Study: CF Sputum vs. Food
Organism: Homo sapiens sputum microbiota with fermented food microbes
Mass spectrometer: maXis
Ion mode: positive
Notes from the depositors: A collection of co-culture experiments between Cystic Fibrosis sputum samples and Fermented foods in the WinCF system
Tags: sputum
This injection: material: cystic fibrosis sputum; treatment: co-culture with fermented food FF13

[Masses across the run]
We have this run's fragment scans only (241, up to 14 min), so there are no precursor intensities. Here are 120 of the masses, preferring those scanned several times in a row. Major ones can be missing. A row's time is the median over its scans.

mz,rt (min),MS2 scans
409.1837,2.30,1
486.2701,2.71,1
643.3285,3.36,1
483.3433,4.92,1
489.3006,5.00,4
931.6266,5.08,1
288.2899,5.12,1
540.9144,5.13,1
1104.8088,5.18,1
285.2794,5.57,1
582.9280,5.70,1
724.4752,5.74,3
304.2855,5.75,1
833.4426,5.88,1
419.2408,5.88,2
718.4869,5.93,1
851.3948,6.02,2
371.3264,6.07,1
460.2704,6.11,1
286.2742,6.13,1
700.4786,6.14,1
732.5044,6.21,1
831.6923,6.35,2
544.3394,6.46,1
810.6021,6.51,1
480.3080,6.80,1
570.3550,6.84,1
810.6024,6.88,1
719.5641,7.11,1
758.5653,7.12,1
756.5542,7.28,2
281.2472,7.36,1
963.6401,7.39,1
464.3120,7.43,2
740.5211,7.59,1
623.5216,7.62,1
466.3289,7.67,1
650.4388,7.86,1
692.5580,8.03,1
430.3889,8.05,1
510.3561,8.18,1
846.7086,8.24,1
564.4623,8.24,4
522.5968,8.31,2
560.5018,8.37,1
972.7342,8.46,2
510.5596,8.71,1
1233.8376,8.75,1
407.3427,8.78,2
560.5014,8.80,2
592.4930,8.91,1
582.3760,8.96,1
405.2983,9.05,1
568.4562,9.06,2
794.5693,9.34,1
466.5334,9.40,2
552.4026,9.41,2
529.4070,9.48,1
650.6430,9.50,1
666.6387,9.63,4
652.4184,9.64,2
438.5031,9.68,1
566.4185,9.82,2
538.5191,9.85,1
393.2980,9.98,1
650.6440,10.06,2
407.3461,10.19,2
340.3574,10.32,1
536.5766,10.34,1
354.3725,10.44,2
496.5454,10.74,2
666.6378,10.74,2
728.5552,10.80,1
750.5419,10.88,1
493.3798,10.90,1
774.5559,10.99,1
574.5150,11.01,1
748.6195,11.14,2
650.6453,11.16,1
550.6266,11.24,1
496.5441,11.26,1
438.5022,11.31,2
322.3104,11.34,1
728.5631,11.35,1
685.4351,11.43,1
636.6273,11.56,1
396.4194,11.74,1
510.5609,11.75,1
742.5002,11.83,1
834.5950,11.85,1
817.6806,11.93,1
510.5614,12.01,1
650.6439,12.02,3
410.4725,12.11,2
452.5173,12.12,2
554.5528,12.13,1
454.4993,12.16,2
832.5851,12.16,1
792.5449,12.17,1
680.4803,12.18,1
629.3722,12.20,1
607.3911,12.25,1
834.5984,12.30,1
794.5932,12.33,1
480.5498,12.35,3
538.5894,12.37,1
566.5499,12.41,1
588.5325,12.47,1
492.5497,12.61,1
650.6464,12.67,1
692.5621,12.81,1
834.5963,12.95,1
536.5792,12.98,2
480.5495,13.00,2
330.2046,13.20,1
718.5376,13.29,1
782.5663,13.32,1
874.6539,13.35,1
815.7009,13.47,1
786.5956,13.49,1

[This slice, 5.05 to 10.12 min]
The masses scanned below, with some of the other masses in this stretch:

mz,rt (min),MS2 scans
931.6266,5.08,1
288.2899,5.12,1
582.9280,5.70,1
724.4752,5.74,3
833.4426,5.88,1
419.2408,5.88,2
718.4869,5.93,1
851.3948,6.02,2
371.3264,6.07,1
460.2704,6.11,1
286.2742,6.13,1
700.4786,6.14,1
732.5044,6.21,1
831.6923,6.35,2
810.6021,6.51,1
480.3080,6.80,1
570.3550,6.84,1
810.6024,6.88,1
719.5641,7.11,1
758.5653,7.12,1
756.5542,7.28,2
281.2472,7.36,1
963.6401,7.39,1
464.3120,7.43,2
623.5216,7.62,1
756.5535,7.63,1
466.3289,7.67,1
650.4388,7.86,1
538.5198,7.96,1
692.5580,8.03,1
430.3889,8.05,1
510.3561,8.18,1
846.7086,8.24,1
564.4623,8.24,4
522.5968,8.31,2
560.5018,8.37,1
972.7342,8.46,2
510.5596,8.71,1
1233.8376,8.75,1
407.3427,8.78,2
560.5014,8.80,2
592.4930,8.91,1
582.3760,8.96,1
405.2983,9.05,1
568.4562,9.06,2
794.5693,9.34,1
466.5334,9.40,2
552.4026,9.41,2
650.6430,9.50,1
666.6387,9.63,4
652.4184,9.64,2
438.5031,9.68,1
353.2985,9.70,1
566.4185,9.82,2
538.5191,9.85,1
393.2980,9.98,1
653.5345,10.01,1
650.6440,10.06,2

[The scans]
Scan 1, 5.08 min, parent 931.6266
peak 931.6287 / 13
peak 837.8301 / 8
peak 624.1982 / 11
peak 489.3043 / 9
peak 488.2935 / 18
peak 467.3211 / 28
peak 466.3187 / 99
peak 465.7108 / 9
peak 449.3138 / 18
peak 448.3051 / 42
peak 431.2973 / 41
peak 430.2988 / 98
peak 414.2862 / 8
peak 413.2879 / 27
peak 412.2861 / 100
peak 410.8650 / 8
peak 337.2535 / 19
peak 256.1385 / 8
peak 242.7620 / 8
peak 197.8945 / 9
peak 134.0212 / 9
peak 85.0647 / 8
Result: The ion is C52H87N2O12+. (p = 1.00). Likely class: Steroids and steroid derivatives.
Peak assignments:
  931.6287: C52H87N2O12+ precursor
  466.3187: C26H44NO6+
  448.3051: C26H42NO5+
  431.2973: C30H39O2+
  430.2988: C29H38N2O+•
  414.2862: C22H40NO6+
  412.2861: C26H38NO3+
  337.2535: C24H33O+
  256.1385: C9H22NO7+
  85.0647: C5H9O+

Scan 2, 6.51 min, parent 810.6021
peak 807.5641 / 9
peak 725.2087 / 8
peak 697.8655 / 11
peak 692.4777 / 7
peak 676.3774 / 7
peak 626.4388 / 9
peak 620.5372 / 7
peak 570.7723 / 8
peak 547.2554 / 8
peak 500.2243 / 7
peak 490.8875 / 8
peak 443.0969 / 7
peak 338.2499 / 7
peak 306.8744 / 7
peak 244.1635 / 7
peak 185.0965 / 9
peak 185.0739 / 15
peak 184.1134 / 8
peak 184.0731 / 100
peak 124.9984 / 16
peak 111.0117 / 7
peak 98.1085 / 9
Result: phosphatidylcholine; PC 38:4; C46H84NO8P; [M+H]+.
Peak assignments:
  620.5372: C35H75NO5P+
  338.2499: C23H32NO+
  185.0965: C13H13O+

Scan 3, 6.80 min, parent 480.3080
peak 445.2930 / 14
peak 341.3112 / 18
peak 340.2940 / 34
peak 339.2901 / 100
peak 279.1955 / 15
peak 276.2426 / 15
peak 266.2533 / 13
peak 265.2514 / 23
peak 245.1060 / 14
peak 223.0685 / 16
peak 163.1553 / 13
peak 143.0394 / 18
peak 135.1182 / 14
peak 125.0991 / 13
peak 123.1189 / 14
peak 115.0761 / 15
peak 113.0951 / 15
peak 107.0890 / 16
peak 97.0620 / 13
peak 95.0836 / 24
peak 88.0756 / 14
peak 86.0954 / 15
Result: Level 3: LPE 18:1 | C23H46NO7P | [M+H]+.
Peak assignments:
  339.2901: C21H39O3+
  115.0761: C6H11O2+
  88.0756: C4H10NO+

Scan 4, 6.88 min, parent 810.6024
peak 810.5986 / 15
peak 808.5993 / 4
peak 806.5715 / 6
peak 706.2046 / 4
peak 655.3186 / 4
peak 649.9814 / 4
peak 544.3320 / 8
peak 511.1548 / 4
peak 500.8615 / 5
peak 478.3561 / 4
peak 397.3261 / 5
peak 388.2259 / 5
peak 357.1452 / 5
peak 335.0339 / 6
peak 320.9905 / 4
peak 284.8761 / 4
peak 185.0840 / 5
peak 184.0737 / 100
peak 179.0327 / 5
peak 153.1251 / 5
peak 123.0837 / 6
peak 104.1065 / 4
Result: PC 38:4, C46H84NO8P, [M+H]+; phosphatidylcholine by its class-specific fragments.
Peak assignments:
  810.5986: C46H85NO8P+ precursor
  357.1452: C17H26O6P+
  104.1065: C5H14NO+

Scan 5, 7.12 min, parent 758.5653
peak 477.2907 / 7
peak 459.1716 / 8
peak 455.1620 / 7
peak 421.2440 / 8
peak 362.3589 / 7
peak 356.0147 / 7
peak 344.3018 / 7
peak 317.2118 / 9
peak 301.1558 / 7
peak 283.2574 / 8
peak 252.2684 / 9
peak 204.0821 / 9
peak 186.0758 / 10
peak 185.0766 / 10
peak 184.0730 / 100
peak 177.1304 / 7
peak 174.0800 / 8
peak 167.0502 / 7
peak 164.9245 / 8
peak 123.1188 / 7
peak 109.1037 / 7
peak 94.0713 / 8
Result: Fragments are those of a phosphatidylcholine. Mass fits PC 34:2, C42H80NO8P, as [M+H]+.
Peak assignments:
  317.2118: C20H29O3+
  301.1558: C15H26O4P+
  252.2684: C17H34N+
  204.0821: C15H10N+
  167.0502: C12H7O+

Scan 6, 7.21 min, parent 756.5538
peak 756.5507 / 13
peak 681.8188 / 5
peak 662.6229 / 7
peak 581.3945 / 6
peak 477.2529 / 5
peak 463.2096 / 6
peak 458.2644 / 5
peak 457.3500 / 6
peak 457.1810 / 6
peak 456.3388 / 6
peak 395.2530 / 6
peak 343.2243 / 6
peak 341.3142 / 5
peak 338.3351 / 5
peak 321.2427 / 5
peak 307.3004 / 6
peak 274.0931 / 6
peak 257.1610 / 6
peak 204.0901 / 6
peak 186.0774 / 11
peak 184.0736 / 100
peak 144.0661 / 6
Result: PC 34:3, C42H78NO8P, [M+H]+; phosphatidylcholine by its class-specific fragments.
Peak assignments:
  756.5507: C42H79NO8P+ precursor
  343.2243: C15H36O6P+
  321.2427: C20H33O3+
  307.3004: C21H39O+
  144.0661: C6H10NO3+

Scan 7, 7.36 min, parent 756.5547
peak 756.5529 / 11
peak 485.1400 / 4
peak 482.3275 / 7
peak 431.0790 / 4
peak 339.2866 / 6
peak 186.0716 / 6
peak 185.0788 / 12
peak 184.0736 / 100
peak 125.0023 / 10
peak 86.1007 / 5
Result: PC 34:3, C42H78NO8P, [M+H]+; phosphatidylcholine by its class-specific fragments.

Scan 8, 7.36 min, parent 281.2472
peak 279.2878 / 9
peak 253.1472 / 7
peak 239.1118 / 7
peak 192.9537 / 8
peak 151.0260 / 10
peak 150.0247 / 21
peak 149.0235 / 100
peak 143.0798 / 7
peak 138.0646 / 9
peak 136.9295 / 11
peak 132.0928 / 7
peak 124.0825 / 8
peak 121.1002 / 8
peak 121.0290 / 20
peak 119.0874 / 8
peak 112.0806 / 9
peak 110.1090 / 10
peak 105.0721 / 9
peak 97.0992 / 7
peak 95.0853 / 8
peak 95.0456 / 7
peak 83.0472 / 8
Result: Tentative composition C18H33O2+. Some main peaks are unassigned, so the spectrum may be mixed.

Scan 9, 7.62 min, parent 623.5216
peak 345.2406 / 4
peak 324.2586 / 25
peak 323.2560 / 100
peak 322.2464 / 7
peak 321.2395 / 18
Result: The ion is C36H72NaO6+. (p = 0.94).
Peak assignments:
  323.2560: C18H36NaO3+
  321.2395: C18H34NaO3+

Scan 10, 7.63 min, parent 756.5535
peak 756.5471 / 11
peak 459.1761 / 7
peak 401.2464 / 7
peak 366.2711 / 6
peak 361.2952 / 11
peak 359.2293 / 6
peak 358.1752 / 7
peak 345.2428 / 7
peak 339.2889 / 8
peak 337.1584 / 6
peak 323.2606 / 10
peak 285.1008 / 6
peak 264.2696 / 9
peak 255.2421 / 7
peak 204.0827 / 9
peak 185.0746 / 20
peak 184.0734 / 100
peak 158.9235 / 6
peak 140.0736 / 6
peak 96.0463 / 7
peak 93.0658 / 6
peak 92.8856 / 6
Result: Likely the lipid PC 34:3 (C42H78NO8P, [M+H]+). (p = 0.79).
Peak assignments:
  756.5471: C42H79NO8P+ precursor
  361.2952: C20H41O5+
  345.2428: C22H33O3+
  339.2889: C21H39O3+
  323.2606: C23H33N+•
  264.2696: C18H34N+

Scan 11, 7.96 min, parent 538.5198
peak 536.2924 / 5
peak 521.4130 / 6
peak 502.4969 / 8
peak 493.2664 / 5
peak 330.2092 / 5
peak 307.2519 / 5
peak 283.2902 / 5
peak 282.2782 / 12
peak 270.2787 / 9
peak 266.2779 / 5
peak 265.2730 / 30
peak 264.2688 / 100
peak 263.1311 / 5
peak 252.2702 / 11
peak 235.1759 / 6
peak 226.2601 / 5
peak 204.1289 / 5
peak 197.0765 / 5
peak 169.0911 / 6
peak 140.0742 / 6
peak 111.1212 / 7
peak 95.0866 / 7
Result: ceramide; Cer 18:1;O2/16:0; C34H67NO3; [M+H]+.
Peak assignments:
  502.4969: C34H64NO+ loss of 2 H2O
  282.2782: C18H36NO+
  270.2787: C17H36NO+
  264.2688: C18H34N+
  252.2702: C17H34N+
  95.0866: C7H11+

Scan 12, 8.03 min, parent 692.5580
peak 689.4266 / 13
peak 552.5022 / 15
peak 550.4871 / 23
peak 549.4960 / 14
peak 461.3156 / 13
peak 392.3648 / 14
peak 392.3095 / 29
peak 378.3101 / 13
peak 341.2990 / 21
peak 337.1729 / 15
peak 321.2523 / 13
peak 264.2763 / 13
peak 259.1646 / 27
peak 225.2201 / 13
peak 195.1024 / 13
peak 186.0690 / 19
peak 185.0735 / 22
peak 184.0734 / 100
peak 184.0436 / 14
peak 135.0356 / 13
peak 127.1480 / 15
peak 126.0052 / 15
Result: Lipid: PC O-30:0 (C38H78NO7P, [M+H]+).
Peak assignments:
  552.5022: C34H66NO4+
  195.1024: C11H15O3+
  127.1480: C9H19+

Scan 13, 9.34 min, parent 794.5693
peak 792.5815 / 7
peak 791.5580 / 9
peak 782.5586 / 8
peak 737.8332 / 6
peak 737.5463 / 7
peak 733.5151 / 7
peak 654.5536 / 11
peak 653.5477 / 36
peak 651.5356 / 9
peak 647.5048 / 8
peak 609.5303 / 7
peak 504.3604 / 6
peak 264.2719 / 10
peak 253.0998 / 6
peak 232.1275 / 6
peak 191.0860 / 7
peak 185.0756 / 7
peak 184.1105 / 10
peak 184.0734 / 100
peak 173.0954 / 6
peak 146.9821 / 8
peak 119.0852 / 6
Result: The ion is C45H81NO8P+. (p = 0.98). Likely class: Glycerophospholipids.
Peak assignments:
  737.5463: C43H78O7P+ loss of C2H3NO
  733.5151: C43H74O7P+ loss of C2H7NO
  504.3604: C30H51NO3P+
  253.0998: C13H18O3P+
  191.0860: C15H11+
  184.1105: C6H19NO3P+
  173.0954: C12H13O+
  119.0852: C9H11+

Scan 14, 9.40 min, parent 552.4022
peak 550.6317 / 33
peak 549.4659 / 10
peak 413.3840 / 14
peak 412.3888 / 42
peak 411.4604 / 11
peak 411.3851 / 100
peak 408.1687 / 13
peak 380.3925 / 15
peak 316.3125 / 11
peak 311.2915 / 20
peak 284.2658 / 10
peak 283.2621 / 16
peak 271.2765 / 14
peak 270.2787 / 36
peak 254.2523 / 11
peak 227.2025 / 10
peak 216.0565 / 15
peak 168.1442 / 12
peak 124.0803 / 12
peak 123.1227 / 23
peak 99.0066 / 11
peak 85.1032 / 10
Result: Level 3: LPE 23:0 | C28H58NO7P | [M+H]+.
Peak assignments:
  411.3851: C26H51O3+
  270.2787: C17H36NO+

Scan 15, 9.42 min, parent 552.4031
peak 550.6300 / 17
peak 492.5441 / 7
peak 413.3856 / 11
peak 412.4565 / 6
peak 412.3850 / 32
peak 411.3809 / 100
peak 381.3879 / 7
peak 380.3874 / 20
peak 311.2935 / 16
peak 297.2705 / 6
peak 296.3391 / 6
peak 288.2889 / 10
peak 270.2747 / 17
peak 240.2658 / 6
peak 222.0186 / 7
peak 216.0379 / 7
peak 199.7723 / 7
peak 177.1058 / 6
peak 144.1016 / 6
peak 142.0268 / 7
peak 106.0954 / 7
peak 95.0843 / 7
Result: lysophosphatidylethanolamine; LPE 23:0; C28H58NO7P; [M+H]+.
Peak assignments:
  380.3874: C25H50NO+
  311.2935: C20H39O2+
  288.2889: C17H38NO2+
  144.1016: C7H14NO2+
  142.0268: C2H9NO4P+

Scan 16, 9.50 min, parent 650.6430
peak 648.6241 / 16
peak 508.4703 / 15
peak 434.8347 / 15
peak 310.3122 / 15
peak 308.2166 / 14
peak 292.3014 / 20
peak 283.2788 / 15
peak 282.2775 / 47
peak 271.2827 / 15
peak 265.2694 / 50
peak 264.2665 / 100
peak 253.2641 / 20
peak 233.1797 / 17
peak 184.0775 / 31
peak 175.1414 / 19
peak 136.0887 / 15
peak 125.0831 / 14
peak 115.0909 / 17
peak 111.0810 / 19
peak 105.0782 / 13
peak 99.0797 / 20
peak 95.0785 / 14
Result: Tentative composition C42H84NO3+.

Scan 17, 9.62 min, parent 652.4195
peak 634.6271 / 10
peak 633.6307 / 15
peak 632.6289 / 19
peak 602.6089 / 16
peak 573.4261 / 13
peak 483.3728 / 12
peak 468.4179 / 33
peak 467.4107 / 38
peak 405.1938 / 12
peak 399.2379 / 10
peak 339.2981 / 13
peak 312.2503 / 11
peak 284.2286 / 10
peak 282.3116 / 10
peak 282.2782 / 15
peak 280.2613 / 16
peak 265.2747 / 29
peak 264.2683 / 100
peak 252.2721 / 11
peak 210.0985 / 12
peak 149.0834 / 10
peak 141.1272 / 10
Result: Fragments are those of a phosphatidylserine. Mass fits PS 26:0, C32H62NO10P, as [M+H]+.
Peak assignments:
  483.3728: C31H49NO3+•
  467.4107: C29H55O4+
  405.1938: C18H32NO7P+•
  399.2379: C21H35O7+
  282.2782: C18H36NO+
  264.2683: C18H34N+
  210.0985: C7H16NO6+
  149.0834: C9H11NO+•
  141.1272: C9H17O+

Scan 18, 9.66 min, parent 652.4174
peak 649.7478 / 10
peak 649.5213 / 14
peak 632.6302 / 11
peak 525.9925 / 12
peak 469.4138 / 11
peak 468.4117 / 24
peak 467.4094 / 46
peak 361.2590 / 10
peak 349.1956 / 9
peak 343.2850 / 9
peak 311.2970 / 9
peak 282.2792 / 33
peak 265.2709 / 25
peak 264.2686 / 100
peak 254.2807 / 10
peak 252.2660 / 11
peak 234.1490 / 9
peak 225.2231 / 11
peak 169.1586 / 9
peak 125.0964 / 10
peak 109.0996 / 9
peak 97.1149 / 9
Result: [M+H]+ of PS 26:0, C32H62NO10P (rule-based lipid annotation).
Peak assignments:
  467.4094: C29H55O4+
  361.2590: C19H37O6+
  349.1956: C27H25+
  343.2850: C20H39O4+
  282.2792: C18H36NO+
  264.2686: C18H34N+
  234.1490: C14H20NO2+
  169.1586: C11H21O+
  125.0964: C8H13O+

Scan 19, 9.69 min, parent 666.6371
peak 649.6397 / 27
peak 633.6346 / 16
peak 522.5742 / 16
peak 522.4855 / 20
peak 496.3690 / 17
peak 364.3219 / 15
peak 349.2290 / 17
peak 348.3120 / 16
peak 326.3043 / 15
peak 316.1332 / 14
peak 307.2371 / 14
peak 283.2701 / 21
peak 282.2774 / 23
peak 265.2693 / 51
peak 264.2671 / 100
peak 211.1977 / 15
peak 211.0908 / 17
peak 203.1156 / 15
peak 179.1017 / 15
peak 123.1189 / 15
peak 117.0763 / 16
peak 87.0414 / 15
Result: The ion is C42H84NO4+. This scan alone may not settle the call.

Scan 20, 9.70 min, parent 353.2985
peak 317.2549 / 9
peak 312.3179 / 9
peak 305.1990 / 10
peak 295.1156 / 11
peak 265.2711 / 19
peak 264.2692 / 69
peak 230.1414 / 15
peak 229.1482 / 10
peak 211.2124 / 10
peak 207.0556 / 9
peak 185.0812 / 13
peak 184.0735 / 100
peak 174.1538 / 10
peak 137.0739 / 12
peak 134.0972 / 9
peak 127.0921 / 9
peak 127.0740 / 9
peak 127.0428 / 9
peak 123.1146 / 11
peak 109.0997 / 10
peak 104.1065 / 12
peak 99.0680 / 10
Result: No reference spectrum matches. No formula scored well. Low-mass fragments fit 134.0972 C9H12N+, 104.1065 C5H14NO+.

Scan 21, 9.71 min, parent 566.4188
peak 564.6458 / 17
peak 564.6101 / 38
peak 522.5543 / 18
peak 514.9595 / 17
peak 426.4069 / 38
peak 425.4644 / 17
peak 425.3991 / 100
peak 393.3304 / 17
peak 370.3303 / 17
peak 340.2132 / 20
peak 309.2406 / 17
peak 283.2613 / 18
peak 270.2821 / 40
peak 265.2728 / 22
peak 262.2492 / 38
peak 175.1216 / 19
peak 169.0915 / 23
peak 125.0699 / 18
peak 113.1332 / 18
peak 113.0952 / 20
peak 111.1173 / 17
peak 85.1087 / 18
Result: Lipid: LPE 24:0 (C29H60NO7P, [M+H]+).
Peak assignments:
  425.3991: C27H53O3+
  370.3303: C22H44NO3+
  113.1332: C8H17+
  111.1173: C8H15+

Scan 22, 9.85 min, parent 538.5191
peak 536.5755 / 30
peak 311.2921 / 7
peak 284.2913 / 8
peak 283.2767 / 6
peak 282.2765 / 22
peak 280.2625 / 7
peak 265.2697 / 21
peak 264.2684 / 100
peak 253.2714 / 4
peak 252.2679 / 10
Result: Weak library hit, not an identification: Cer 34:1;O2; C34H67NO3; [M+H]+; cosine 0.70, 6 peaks. Formula candidates: C34H68NO3+ 0.85. The first would be C34H67NO3 as [M+H]+. Assuming C34H68NO3+: assigned ions: 280.2625 C18H34NO+, 264.2684 C18H34N+, 252.2679 C17H34N+.

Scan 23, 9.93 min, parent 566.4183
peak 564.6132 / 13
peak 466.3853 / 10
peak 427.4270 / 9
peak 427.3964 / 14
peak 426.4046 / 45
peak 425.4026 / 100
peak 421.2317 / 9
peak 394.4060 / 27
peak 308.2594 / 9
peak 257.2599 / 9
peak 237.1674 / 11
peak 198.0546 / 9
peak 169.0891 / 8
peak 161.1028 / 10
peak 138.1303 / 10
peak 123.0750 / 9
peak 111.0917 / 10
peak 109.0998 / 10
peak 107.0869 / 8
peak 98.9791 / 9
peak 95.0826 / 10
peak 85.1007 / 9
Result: The ion is C29H61NO7P+. This scan alone may not settle the call.

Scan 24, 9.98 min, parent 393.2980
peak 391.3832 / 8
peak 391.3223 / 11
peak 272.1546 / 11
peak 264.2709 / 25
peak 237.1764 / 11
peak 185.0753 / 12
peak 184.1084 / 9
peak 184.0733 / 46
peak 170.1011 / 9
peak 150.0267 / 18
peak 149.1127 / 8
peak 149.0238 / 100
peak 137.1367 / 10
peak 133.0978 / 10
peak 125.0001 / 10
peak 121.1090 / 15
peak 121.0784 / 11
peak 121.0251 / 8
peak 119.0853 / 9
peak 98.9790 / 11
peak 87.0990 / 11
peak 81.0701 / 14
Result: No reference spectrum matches. No formula scored well. Low-mass fragments fit 119.0853 C9H11+, 81.0701 C6H9+.

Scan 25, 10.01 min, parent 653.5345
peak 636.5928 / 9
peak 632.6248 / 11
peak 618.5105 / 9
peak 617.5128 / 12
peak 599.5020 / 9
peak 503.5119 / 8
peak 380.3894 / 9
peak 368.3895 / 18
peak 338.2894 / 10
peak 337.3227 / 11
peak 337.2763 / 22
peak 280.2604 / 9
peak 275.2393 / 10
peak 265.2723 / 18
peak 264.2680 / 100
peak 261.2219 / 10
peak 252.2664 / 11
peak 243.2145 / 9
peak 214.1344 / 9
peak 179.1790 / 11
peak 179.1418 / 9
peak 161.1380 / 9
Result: Tentative composition C39H73O7+. This scan alone may not settle the call. Some main peaks are unassigned, so the spectrum may be mixed.

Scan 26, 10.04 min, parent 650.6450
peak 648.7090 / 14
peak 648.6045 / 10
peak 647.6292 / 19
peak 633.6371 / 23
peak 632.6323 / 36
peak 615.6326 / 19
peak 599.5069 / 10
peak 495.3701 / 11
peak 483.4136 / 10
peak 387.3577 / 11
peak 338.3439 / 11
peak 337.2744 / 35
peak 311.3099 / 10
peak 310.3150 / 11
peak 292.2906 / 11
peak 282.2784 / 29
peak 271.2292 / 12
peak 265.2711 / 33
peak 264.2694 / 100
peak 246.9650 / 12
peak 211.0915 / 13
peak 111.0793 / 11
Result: Lipid: Cer 18:1;O2/24:0 (C42H83NO3, [M+H]+).
Peak assignments:
  632.6323: C42H82NO2+ loss of H2O
  338.3439: C22H44NO+
  337.2744: C21H37O3+
  282.2784: C18H36NO+
  264.2694: C18H34N+

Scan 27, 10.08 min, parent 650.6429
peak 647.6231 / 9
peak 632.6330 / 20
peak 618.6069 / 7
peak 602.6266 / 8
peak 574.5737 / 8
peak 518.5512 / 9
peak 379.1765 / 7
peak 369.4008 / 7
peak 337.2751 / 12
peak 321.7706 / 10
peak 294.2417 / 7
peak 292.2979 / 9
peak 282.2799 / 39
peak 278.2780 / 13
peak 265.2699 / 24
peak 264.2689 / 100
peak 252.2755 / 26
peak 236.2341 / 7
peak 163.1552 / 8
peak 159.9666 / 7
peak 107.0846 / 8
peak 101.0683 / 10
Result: The fragments point to ceramide: Cer 18:1;O2/24:0, C42H83NO3, [M+H]+.
Peak assignments:
  632.6330: C42H82NO2+ loss of H2O
  602.6266: C41H80NO+ loss of CH4O2
  337.2751: C21H37O3+
  294.2417: C18H32NO2+
  282.2799: C18H36NO+
  264.2689: C18H34N+

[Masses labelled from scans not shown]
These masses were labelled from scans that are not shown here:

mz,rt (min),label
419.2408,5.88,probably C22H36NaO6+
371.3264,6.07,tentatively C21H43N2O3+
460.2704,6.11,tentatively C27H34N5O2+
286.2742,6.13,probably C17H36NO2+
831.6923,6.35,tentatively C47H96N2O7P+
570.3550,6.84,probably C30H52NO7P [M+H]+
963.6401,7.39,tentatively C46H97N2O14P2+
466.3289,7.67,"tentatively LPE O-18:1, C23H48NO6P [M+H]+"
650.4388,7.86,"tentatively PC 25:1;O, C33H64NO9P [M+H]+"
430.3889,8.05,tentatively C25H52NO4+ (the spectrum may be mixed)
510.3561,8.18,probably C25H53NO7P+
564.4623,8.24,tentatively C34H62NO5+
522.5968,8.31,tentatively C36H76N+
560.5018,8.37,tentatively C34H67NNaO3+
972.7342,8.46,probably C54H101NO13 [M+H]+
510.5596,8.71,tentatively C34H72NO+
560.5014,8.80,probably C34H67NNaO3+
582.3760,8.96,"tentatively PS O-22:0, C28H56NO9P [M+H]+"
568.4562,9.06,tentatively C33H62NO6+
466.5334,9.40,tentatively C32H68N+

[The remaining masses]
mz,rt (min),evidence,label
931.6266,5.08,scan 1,C52H87N2O12+
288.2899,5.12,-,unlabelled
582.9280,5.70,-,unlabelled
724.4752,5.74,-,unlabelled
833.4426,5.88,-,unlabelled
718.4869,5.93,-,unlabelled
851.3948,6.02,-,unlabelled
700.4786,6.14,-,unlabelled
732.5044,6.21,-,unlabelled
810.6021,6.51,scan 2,"PC 38:4, C46H84NO8P [M+H]+"
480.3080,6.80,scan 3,"LPE 18:1, C23H46NO7P [M+H]+"
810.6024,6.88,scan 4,"PC 38:4, C46H84NO8P [M+H]+"
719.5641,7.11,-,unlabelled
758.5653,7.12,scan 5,"PC 34:2, C42H80NO8P [M+H]+"
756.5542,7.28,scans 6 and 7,"PC 34:3, C42H78NO8P [M+H]+"
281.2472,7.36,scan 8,tentatively C18H33O2+ (the spectrum may be mixed)
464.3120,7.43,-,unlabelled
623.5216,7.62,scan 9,C36H72NaO6+
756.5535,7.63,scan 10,"likely PC 34:3, C42H78NO8P [M+H]+"
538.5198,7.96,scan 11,"Cer 18:1;O2/16:0, C34H67NO3 [M+H]+"
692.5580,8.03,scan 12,"PC O-30:0, C38H78NO7P [M+H]+"
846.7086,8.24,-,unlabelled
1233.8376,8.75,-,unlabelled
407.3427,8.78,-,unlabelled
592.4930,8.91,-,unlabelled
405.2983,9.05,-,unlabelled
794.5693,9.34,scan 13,C45H81NO8P+
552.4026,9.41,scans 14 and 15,"LPE 23:0, C28H58NO7P [M+H]+"
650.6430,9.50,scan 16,tentatively C42H84NO3+
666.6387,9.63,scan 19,probably C42H84NO4+
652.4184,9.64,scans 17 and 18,"PS 26:0, C32H62NO10P [M+H]+"
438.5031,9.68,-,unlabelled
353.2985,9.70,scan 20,unlabelled
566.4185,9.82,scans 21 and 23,"LPE 24:0, C29H60NO7P [M+H]+"
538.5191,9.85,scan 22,unlabelled
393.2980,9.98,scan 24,unlabelled
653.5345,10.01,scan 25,tentatively C39H73O7+ (the spectrum may be mixed)
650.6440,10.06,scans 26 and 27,"Cer 18:1;O2/24:0, C42H83NO3 [M+H]+"